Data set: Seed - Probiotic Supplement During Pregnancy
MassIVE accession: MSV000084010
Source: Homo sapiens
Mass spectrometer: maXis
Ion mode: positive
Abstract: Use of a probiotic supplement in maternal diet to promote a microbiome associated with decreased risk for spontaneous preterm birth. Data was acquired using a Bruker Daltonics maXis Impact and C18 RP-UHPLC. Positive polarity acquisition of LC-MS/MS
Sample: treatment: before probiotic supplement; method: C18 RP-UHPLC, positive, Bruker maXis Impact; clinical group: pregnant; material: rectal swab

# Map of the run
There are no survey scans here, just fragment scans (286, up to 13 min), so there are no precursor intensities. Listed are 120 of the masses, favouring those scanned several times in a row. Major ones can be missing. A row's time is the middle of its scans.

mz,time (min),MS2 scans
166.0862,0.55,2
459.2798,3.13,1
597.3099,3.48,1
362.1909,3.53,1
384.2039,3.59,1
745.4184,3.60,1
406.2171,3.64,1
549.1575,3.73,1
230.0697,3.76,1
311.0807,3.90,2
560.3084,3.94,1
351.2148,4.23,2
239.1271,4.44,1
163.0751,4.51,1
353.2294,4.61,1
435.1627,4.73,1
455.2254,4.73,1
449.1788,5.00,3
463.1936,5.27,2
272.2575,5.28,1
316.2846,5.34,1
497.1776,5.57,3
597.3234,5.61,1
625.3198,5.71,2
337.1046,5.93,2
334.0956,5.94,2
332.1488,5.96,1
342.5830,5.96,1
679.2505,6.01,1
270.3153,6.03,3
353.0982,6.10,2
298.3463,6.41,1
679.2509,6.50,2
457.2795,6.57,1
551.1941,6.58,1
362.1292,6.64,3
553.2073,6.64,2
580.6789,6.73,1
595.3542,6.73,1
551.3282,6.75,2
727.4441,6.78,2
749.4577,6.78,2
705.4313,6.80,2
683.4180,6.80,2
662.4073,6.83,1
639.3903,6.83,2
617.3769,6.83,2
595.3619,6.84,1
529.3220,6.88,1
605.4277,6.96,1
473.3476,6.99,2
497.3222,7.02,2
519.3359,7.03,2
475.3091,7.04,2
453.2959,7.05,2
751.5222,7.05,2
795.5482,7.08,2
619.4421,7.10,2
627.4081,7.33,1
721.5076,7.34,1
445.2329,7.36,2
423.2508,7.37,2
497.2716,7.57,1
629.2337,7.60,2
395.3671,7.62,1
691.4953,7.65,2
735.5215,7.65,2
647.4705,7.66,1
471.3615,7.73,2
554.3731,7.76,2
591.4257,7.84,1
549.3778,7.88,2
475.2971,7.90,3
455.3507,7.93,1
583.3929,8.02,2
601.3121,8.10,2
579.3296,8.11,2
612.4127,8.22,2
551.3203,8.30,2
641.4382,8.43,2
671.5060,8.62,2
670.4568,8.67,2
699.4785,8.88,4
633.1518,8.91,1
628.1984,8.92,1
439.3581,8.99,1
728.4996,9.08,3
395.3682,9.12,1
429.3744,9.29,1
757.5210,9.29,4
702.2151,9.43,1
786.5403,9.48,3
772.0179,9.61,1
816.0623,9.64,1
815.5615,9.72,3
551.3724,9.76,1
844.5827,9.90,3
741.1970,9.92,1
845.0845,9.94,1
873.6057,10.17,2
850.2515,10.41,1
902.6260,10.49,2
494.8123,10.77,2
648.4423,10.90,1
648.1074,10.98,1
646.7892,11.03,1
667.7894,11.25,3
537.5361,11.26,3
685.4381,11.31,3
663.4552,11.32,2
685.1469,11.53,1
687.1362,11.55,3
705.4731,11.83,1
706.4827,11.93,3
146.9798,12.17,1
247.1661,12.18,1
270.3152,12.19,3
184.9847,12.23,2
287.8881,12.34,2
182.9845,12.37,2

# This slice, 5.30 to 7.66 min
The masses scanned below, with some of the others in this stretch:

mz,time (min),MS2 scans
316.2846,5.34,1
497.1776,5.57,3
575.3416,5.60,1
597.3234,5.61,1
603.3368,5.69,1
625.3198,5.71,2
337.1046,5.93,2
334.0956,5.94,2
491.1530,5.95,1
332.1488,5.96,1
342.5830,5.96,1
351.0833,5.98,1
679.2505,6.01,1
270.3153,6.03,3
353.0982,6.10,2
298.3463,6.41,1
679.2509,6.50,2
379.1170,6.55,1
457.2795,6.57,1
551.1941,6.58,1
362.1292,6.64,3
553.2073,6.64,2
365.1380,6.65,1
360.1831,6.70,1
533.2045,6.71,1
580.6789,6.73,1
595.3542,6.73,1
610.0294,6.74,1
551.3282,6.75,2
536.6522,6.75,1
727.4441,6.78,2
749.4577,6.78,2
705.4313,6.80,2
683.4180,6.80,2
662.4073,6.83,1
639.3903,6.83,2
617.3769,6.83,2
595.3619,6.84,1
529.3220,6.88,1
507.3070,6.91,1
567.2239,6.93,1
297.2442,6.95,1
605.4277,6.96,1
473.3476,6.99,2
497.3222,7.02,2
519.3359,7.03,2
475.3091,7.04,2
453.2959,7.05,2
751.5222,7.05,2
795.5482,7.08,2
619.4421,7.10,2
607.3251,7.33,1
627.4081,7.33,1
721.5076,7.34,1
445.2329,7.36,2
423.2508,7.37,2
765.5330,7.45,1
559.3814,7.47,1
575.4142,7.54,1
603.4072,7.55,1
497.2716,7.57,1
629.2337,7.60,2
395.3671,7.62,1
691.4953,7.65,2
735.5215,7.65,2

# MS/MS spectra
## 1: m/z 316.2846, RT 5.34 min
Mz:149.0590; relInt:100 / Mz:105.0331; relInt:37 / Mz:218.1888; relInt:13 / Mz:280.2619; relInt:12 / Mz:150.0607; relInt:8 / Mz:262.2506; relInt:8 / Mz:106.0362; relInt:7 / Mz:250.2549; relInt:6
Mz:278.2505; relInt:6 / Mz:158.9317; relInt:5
C18H38NO3+; most likely C18H37NO3 as [M+H]+. No structure assigned.

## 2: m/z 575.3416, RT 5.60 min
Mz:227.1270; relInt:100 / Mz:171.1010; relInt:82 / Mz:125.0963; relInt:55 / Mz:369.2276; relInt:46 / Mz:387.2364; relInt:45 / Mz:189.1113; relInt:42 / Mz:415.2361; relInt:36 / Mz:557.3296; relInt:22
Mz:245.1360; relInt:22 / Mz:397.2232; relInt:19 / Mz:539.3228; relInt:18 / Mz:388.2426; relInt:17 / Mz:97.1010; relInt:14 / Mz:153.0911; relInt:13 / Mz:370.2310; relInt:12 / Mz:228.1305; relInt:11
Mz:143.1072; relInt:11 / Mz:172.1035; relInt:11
Tentative composition C29H51O11+.
Peak assignments: 557.3296 C29H49O10+ (loss of H2O) | 539.3228 C29H47O9+ (loss of 2 H2O) | 415.2361 C21H35O8+ | 397.2232 C21H33O7+ | 387.2364 C20H35O7+ | 369.2276 C20H33O6+ | 245.1360 C12H21O5+ | 227.1270 C12H19O4+ | 189.1113 C9H17O4+ | 171.1010 C9H15O3+ | 153.0911 C9H13O2+ | 143.1072 C8H15O2+ | 125.0963 C8H13O+ | 97.1010 C7H13+

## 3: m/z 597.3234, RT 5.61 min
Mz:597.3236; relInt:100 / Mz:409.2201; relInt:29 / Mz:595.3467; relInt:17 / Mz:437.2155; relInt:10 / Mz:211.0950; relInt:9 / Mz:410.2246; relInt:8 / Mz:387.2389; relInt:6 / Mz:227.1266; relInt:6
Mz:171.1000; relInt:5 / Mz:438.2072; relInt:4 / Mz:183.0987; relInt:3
Tentative composition C29H50NaO11+.
Peak assignments: 597.3236 precursor | 437.2155 C21H34NaO8+ | 183.0987 C8H16NaO3+

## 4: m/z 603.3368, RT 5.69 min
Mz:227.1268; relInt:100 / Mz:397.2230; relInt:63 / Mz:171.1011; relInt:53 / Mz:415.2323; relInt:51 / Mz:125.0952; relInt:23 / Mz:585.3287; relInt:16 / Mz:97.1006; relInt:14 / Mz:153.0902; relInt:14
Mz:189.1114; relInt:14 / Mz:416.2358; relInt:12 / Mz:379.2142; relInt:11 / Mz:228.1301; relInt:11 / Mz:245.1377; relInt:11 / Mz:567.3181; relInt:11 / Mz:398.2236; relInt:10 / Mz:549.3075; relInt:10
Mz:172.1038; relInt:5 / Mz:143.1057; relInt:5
Tentative composition C30H51O12+.
Peak assignments: 585.3287 C30H49O11+ (loss of H2O) | 567.3181 C30H47O10+ (loss of 2 H2O) | 549.3075 C30H45O9+ (loss of 3 H2O) | 415.2323 C21H35O8+ | 397.2230 C21H33O7+ | 379.2142 C21H31O6+ | 245.1377 C12H21O5+ | 227.1268 C12H19O4+ | 189.1114 C9H17O4+ | 171.1011 C9H15O3+ | 153.0902 C9H13O2+ | 143.1057 C8H15O2+ | 125.0952 C8H13O+ | 97.1006 C7H13+

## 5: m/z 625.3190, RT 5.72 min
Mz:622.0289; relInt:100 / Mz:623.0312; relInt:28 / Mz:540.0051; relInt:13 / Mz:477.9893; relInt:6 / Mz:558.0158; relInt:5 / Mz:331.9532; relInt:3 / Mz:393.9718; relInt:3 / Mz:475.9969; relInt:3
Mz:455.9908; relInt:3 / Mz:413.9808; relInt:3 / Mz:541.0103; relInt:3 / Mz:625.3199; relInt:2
Tentative composition C30H50NaO12+. This ion alone may not settle the call. Some main peaks are unassigned, so the spectrum may be mixed.

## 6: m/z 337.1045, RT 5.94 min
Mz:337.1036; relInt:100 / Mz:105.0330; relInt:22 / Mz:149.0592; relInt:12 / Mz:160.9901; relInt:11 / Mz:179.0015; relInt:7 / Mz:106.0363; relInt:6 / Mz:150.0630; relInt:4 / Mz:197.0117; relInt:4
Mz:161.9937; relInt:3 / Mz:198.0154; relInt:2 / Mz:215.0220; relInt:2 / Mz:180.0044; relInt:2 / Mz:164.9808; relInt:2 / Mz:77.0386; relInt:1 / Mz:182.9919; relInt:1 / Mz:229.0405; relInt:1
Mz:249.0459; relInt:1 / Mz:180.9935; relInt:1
Likely Diethylene glycol dibenzoate, O=C(OCCOCCOC(=O)c1ccccc1)c1ccccc1 (C18H18O5, [M+Na]+).

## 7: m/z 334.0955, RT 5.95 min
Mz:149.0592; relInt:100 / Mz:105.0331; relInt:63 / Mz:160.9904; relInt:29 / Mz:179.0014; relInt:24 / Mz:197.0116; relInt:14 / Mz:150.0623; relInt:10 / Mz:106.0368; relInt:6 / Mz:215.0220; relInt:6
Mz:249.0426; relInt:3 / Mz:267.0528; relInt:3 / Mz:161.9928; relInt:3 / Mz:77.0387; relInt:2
Ranked ion formulas (unconfirmed): C15H17N3O4P+ 0.11. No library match.

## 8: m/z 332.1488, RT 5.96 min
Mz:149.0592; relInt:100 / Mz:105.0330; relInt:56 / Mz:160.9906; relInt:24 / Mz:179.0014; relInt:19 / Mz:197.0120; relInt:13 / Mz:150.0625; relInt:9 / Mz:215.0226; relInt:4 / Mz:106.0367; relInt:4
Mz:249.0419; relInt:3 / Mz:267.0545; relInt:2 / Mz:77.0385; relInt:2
Comes out with scan 6, and together they fit one molecule, C18H18O5, as [M+Na]+ there and [M+NH4]+ here. [M+NH4]+ of C18H18O5: Diethylene glycol dibenzoate, O=C(OCCOCCOC(=O)c1ccccc1)c1ccccc1. Class: Benzene and substituted derivatives.
Ranked candidates for C18H18O5 [M+NH4]+: Diethylene glycol dibenzoate, O=C(OCCOCCOC(=O)c1ccccc1)c1ccccc1, p=0.93 | something else, p=0.07
Peak assignments: 149.0592 C9H9O2+ (*CCOC(=O)c1ccccc1) | 105.0330 C7H5O+ benzoyl

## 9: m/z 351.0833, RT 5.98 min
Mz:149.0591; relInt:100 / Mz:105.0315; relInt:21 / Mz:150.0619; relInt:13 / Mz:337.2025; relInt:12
C18H16NaO6+; most likely C18H16O6 as [M+Na]+. No structure assigned. Class: Benzene and substituted derivatives. A better scan would help confirm this.
Peak assignments: 105.0315 C5H6NaO+

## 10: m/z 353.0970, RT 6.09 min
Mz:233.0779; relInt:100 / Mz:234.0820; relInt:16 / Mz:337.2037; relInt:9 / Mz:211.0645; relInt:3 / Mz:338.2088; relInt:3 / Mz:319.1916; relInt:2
C18H18NaO6+; most likely C18H18O6 as [M+Na]+. No structure assigned. A better scan would help confirm this.
Ranked candidates for C18H18O6 [M+Na]+: O=C(OCCOCCOC(=O)c1ccccc1O)c1ccccc1 (in silico), p=0.18 | something else, p=0.82
Peak assignments: 233.0779 C11H14NaO4+

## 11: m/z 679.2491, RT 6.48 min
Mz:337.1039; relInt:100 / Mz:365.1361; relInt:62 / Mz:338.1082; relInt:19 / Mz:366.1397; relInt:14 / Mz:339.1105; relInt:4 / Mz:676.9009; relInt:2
Ranked ion formulas (unconfirmed): C29H43O18+ 0.14. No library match.

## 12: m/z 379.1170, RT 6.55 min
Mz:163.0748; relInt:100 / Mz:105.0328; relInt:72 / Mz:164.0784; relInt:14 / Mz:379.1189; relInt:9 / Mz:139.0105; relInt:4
C20H20NaO6+; most likely C20H20O6 as [M+Na]+. No structure assigned. Class: Benzene and substituted derivatives. A better scan would help confirm this.

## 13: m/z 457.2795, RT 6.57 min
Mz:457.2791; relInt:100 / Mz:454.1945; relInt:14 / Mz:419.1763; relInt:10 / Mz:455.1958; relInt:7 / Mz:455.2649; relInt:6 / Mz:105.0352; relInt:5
Composition C22H42NaO8+; not identified further. A better scan would help confirm this.

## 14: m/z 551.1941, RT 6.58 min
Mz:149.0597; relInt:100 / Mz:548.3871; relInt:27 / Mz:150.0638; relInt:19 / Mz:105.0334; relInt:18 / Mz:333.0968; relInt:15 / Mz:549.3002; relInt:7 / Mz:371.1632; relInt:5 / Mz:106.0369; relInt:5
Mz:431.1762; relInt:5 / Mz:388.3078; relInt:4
C30H31O10+; most likely C30H30O10 as [M+H]+. No structure assigned.
Ranked candidates for C30H30O10 [M+H]+: O=C(OCCOCCOC(=O)c1ccccc1C(=O)OCCOCCOC(=O)c1ccccc1)c1ccccc1 (in silico), p=0.19 | something else, p=0.81
Peak assignments: 371.1632 C25H23O3+ | 333.0968 C17H17O7+ | 149.0597 C9H9O2+ | 105.0334 C7H5O+

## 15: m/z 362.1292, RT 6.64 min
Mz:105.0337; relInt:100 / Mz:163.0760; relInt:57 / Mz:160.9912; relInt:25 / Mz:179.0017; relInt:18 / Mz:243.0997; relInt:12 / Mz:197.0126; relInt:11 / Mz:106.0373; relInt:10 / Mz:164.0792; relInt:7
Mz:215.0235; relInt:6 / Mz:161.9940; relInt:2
No confident formula. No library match.

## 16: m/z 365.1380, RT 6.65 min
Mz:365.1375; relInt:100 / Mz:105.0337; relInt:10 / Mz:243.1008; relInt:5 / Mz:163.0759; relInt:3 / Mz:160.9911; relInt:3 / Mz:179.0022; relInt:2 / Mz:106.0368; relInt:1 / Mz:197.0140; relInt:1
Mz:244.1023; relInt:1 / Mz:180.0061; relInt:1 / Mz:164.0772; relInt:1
Tentatively Di(propylene glycol) dibenzoate, CC(COCC(C)OC(=O)c1ccccc1)OC(=O)c1ccccc1 (C20H22O5, [M+Na]+). Class: Benzene and substituted derivatives.
Ranked candidates for C20H22O5 [M+Na]+: Di(propylene glycol) dibenzoate, CC(COCC(C)OC(=O)c1ccccc1)OC(=O)c1ccccc1, p=0.54 | 2-(2-benzoyloxypropoxy)propyl benzoate, CC(COC(=O)c1ccccc1)OCC(C)OC(=O)c1ccccc1, p=0.16 | 2-(1-benzoyloxypropan-2-yloxy)propyl benzoate, CC(COC(=O)c1ccccc1)OC(C)COC(=O)c1ccccc1, p=0.07 | something else, p=0.23
Peak assignments: 365.1375 precursor | 163.0759 C10H11O2+ | 105.0337 C7H5O+

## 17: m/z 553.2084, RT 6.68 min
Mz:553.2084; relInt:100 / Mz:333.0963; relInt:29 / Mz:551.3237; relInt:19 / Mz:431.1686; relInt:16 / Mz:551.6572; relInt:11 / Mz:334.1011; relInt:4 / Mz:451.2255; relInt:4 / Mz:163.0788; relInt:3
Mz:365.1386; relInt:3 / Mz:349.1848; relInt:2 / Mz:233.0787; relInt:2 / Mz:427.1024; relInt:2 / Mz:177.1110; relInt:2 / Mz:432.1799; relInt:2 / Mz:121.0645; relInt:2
Tentative composition C28H34NaO10+. A better scan would help confirm this.
Ranked candidates for C28H34O10 [M+Na]+: bis[2-(2-benzoyloxyethoxy)ethyl] hexanedioate, O=C(CCCCC(=O)OCCOCCOC(=O)c1ccccc1)OCCOCCOC(=O)c1ccccc1, p=0.34 | something else, p=0.66
Peak assignments: 553.2084 precursor | 177.1110 C8H17O4+

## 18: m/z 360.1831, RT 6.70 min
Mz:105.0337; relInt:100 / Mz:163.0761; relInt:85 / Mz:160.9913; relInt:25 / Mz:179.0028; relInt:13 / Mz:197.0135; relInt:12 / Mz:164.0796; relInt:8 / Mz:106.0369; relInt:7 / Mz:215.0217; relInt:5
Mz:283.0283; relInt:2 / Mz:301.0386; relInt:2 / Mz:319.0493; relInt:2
Appears at about the same time as scan 16, and together they fit one molecule, C20H22O5, as [M+Na]+ there and [M+NH4]+ here. Tentatively Di(propylene glycol) dibenzoate, CC(COCC(C)OC(=O)c1ccccc1)OC(=O)c1ccccc1 (C20H22O5, [M+NH4]+). Class: Benzene and substituted derivatives.
Ranked candidates for C20H22O5 [M+NH4]+: Di(propylene glycol) dibenzoate, CC(COCC(C)OC(=O)c1ccccc1)OC(=O)c1ccccc1, p=0.61 | 2-(2-benzoyloxypropoxy)propyl benzoate, CC(COC(=O)c1ccccc1)OCC(C)OC(=O)c1ccccc1, p=0.14 | 2-(1-benzoyloxypropan-2-yloxy)propyl benzoate, CC(COC(=O)c1ccccc1)OC(C)COC(=O)c1ccccc1, p=0.06 | 3-(3-benzoyloxypropoxy)propyl benzoate, O=C(OCCCOCCCOC(=O)c1ccccc1)c1ccccc1, p=0.04 | something else, p=0.15
Peak assignments: 163.0761 C10H11O2+ | 105.0337 C7H5O+

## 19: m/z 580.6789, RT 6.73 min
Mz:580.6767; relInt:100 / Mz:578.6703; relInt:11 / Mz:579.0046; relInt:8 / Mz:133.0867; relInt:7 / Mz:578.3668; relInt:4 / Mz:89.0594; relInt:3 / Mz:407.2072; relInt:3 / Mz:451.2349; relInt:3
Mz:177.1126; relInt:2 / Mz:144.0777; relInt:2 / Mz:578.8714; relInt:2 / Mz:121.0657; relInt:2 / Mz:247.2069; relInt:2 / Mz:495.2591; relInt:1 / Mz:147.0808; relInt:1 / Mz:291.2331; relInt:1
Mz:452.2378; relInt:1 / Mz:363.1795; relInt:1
Small ions: 89.0594 C4H9O2+. Possible markers: 89.0594 (polyethylene glycol unit). No confident formula. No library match.

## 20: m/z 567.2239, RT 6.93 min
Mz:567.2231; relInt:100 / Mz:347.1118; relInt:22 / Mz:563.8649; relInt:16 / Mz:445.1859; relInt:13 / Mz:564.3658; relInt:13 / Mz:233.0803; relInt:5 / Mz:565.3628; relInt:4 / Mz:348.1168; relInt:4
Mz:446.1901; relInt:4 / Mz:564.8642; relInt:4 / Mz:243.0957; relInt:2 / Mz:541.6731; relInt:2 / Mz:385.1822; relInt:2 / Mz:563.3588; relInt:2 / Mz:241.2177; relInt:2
Tentative composition C29H36NaO10+. A better scan would help confirm this.

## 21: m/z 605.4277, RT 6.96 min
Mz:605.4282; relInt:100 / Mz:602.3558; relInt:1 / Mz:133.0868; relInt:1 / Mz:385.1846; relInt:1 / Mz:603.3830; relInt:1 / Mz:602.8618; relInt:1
Tentative composition C32H61O10+. This ion alone may not settle the call.

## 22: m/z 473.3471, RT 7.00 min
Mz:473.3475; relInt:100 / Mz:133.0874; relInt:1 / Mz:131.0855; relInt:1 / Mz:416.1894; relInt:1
Tentative composition C24H50NaO7+. A better scan would help confirm this.
Ranked candidates for C24H50O7 [M+Na]+: Hexaethylene glycol monododecyl ether, CCCCCCCCCCCCOCCOCCOCCOCCOCCOCCO, p=0.34 | something else, p=0.66
Peak assignments: 473.3475 precursor | 131.0855 C10H11+

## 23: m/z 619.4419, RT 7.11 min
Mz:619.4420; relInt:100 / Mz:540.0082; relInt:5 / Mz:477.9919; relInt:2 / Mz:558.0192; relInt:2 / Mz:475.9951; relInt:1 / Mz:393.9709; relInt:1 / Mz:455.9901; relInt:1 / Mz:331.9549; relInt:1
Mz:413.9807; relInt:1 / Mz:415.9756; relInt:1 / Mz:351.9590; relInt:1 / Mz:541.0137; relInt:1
Composition C31H64NaO10+; not identified further. This ion alone may not settle the call.

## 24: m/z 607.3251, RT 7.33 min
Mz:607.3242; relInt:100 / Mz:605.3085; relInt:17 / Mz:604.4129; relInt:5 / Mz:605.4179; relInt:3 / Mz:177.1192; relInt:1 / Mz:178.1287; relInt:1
Tentative composition C34H48NaO8+. A better scan would help confirm this.

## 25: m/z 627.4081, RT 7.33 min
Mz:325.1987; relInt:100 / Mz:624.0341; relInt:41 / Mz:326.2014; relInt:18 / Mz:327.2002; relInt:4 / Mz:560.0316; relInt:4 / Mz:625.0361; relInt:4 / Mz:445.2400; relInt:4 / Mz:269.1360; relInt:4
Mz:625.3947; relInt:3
Tentative composition C32H60NaO10+. A better scan would help confirm this.
Peak assignments: 327.2002 C14H31O8+

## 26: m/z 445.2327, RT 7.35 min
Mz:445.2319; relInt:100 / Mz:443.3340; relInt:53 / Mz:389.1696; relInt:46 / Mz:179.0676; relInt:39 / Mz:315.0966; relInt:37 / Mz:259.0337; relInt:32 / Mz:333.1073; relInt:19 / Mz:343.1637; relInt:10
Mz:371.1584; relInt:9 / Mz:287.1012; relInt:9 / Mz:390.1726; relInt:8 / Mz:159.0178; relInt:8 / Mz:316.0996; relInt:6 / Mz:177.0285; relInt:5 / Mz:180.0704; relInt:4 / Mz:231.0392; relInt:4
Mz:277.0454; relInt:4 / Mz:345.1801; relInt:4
Tentative composition C20H39NaO7P+.
Peak assignments: 445.2319 precursor | 389.1696 C16H31NaO7P+ (loss of C4H8) | 371.1584 C16H29NaO6P+ (loss of C4H10O) | 333.1073 C12H23NaO7P+ | 315.0966 C12H21NaO6P+ | 287.1012 C11H21NaO5P+ | 277.0454 C8H15NaO7P+ | 259.0337 C8H13NaO6P+ | 231.0392 C7H13NaO5P+ | 179.0676 C8H12NaO3+ | 177.0285 C4H11NaO4P+ | 159.0178 C4H9NaO3P+

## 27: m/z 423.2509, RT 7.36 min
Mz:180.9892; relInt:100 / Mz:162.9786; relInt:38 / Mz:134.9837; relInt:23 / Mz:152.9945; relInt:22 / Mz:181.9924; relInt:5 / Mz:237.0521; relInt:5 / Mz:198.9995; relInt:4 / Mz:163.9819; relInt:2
Tentatively dibutyl 2-dibutoxyphosphorylbutanedioate, CCCCOC(=O)CC(C(=O)OCCCC)P(=O)(OCCCC)OCCCC (C20H39O7P, [M+H]+). Class: Organic phosphonic acids and derivatives.
Ranked candidates for C20H39O7P [M+H]+: dibutyl 2-dibutoxyphosphorylbutanedioate, CCCCOC(=O)CC(C(=O)OCCCC)P(=O)(OCCCC)OCCCC, p=0.64 | something else, p=0.36
Peak assignments: 237.0521 C8H14O6P+ | 198.9995 C4H8O7P+ | 180.9892 C4H6O6P+ | 162.9786 C4H4O5P+ | 152.9945 C3H6O5P+ | 134.9837 C3H4O4P+

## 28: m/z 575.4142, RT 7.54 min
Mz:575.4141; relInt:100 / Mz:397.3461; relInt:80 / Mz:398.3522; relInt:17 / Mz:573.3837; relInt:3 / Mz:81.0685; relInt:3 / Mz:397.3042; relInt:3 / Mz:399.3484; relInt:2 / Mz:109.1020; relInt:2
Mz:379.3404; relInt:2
C29H60NaO9+; most likely C29H60O9 as [M+Na]+. No structure assigned. Class: Organooxygen compounds. This ion alone may not settle the call.

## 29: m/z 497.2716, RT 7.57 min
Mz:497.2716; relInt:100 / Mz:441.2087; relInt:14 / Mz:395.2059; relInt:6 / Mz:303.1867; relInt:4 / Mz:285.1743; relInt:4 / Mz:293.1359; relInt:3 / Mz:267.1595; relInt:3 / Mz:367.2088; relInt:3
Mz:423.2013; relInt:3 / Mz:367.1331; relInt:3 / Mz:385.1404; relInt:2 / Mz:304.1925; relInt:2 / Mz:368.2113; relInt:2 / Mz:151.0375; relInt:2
Tentative composition C28H42NaO4S+. A better scan would help confirm this.
Ranked candidates for C28H42O4S [M+Na]+: Lunacalcipol, C=C1C(=CC=C2CCCC3(C)C(C(C)CC=CS(=O)(=O)C(C)(C)C)=CCC23)CC(O)CC1O, p=0.37 | something else, p=0.63
Peak assignments: 497.2716 precursor | 441.2087 C24H34NaO4S+ (loss of C4H8) | 423.2013 C24H32NaO3S+ (loss of C4H10O) | 385.1404 C20H26NaO4S+ | 367.1331 C20H24NaO3S+ | 293.1359 C18H22NaS+

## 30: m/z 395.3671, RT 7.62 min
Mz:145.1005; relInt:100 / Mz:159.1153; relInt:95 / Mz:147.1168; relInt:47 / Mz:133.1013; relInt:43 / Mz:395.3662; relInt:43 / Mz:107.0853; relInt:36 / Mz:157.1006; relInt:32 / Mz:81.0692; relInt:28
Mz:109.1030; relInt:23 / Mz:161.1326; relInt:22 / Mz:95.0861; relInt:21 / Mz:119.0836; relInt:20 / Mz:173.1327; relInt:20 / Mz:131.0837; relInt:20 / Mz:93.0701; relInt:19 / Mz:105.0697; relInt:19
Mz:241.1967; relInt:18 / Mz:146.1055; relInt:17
Tentative composition C29H47+. Class: Steroids and steroid derivatives.
Ranked candidates: Ikshusterol, CCC(CCC(C)C1CCC2C3C(O)C=C4CC(O)CCC4(C)C3CCC12C)C(C)C as [M+H-2H2O]+, p=0.19 | Stigmast-4-ene-3,6-diol, CCC(CCC(C)C1CCC2C3CC(O)C4=CC(O)CCC4(C)C3CCC12C)C(C)C as [M+H-2H2O]+, p=0.04 | CCC(CCC(C)C1CCC2C3C=CC4=CC=CCC4(C)C3CCC12C)C(C)C as [M+H]+, p=0.04 | something else, p=0.73
Peak assignments: 395.3662 precursor | 241.1967 C18H25+ | 173.1327 C13H17+ | 161.1326 C12H17+ | 159.1153 C12H15+ | 157.1006 C12H13+ | 147.1168 C11H15+ | 145.1005 C11H13+ | 133.1013 C10H13+ | 109.1030 C8H13+ | 107.0853 C8H11+ | 105.0697 C8H9+ | 95.0861 C7H11+ | 93.0701 C7H9+ | 81.0692 C6H9+

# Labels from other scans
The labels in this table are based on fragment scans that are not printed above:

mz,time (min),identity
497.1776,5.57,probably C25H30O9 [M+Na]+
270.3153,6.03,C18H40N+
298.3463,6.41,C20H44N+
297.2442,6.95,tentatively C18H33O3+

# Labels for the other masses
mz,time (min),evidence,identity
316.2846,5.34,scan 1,probably C18H37NO3 [M+H]+
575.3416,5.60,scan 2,tentatively C29H51O11+
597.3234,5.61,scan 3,tentatively C29H50NaO11+
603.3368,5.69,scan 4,tentatively C30H51O12+
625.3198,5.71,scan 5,tentatively C30H50NaO12+ (the spectrum may be mixed)
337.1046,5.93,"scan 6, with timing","probably [M+Na]+ of the molecule that gives 332.1488 (Diethylene glycol dibenzoate), usually a lab contaminant"
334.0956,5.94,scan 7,unlabelled
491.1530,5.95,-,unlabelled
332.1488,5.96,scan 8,"Diethylene glycol dibenzoate, C18H18O5 [M+NH4]+, usually a lab contaminant"
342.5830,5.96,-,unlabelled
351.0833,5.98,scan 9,probably C18H16O6 [M+Na]+
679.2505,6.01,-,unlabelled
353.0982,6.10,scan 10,probably C18H18O6 [M+Na]+
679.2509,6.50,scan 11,unlabelled
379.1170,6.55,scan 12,probably C20H20O6 [M+Na]+
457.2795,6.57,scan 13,probably C22H42NaO8+
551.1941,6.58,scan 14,probably C30H30O10 [M+H]+
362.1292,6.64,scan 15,unlabelled
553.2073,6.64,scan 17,tentatively C28H34NaO10+
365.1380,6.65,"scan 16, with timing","probably [M+Na]+ of the molecule that gives 360.1831 (tentatively Di(propylene glycol) dibenzoate), usually a lab contaminant"
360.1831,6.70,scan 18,"tentatively Di(propylene glycol) dibenzoate, C20H22O5 [M+NH4]+, usually a lab contaminant"
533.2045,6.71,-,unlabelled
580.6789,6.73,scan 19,unlabelled
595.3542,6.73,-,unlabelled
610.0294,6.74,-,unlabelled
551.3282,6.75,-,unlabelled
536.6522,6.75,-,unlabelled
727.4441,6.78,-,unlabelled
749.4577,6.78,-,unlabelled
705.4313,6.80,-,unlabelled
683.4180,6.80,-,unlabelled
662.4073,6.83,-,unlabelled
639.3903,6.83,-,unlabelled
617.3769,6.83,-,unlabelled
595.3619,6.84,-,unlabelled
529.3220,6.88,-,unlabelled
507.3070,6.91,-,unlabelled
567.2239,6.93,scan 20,tentatively C29H36NaO10+
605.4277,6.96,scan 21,tentatively C32H61O10+
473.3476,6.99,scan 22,tentatively C24H50NaO7+
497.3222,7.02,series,"probably an ethoxylated polymer, one of a series with steps of C2H4O"
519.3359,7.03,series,"probably an ethoxylated polymer, one of a series with steps of C2H4O"
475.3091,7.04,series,"probably an ethoxylated polymer, one of a series with steps of C2H4O"
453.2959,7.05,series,"probably an ethoxylated polymer, one of a series with steps of C2H4O"
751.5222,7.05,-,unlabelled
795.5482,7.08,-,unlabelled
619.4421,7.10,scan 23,probably C31H64NaO10+
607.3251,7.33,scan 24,tentatively C34H48NaO8+
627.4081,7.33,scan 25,tentatively C32H60NaO10+
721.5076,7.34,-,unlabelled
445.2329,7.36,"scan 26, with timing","probably [M+Na]+ of the molecule that gives 423.2508 (tentatively dibutyl 2-dibutoxyphosphorylbutanedioate), usually a lab contaminant"
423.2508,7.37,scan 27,"tentatively dibutyl 2-dibutoxyphosphorylbutanedioate, C20H39O7P [M+H]+, usually a lab contaminant"
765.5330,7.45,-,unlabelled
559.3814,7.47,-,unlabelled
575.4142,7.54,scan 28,probably C29H60O9 [M+Na]+
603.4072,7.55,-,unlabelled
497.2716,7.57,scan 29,tentatively C28H42NaO4S+
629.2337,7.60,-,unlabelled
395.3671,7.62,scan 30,tentatively C29H47+
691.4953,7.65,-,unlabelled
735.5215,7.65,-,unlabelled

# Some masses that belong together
- At 5.96 min, 2 masses probably come from one molecule, Diethylene glycol dibenzoate (C18H18O5), usually a lab contaminant: 332.1488 [M+NH4]+ and 337.1046 [M+Na]+.
- At 6.70 min, 2 masses probably come from one molecule, tentatively Di(propylene glycol) dibenzoate (C20H22O5), usually a lab contaminant: 360.1831 [M+NH4]+ and 365.1380 [M+Na]+.
- At 7.37 min, 2 masses probably come from one molecule, tentatively dibutyl 2-dibutoxyphosphorylbutanedioate (C20H39O7P), usually a lab contaminant: 423.2508 [M+H]+ and 445.2329 [M+Na]+.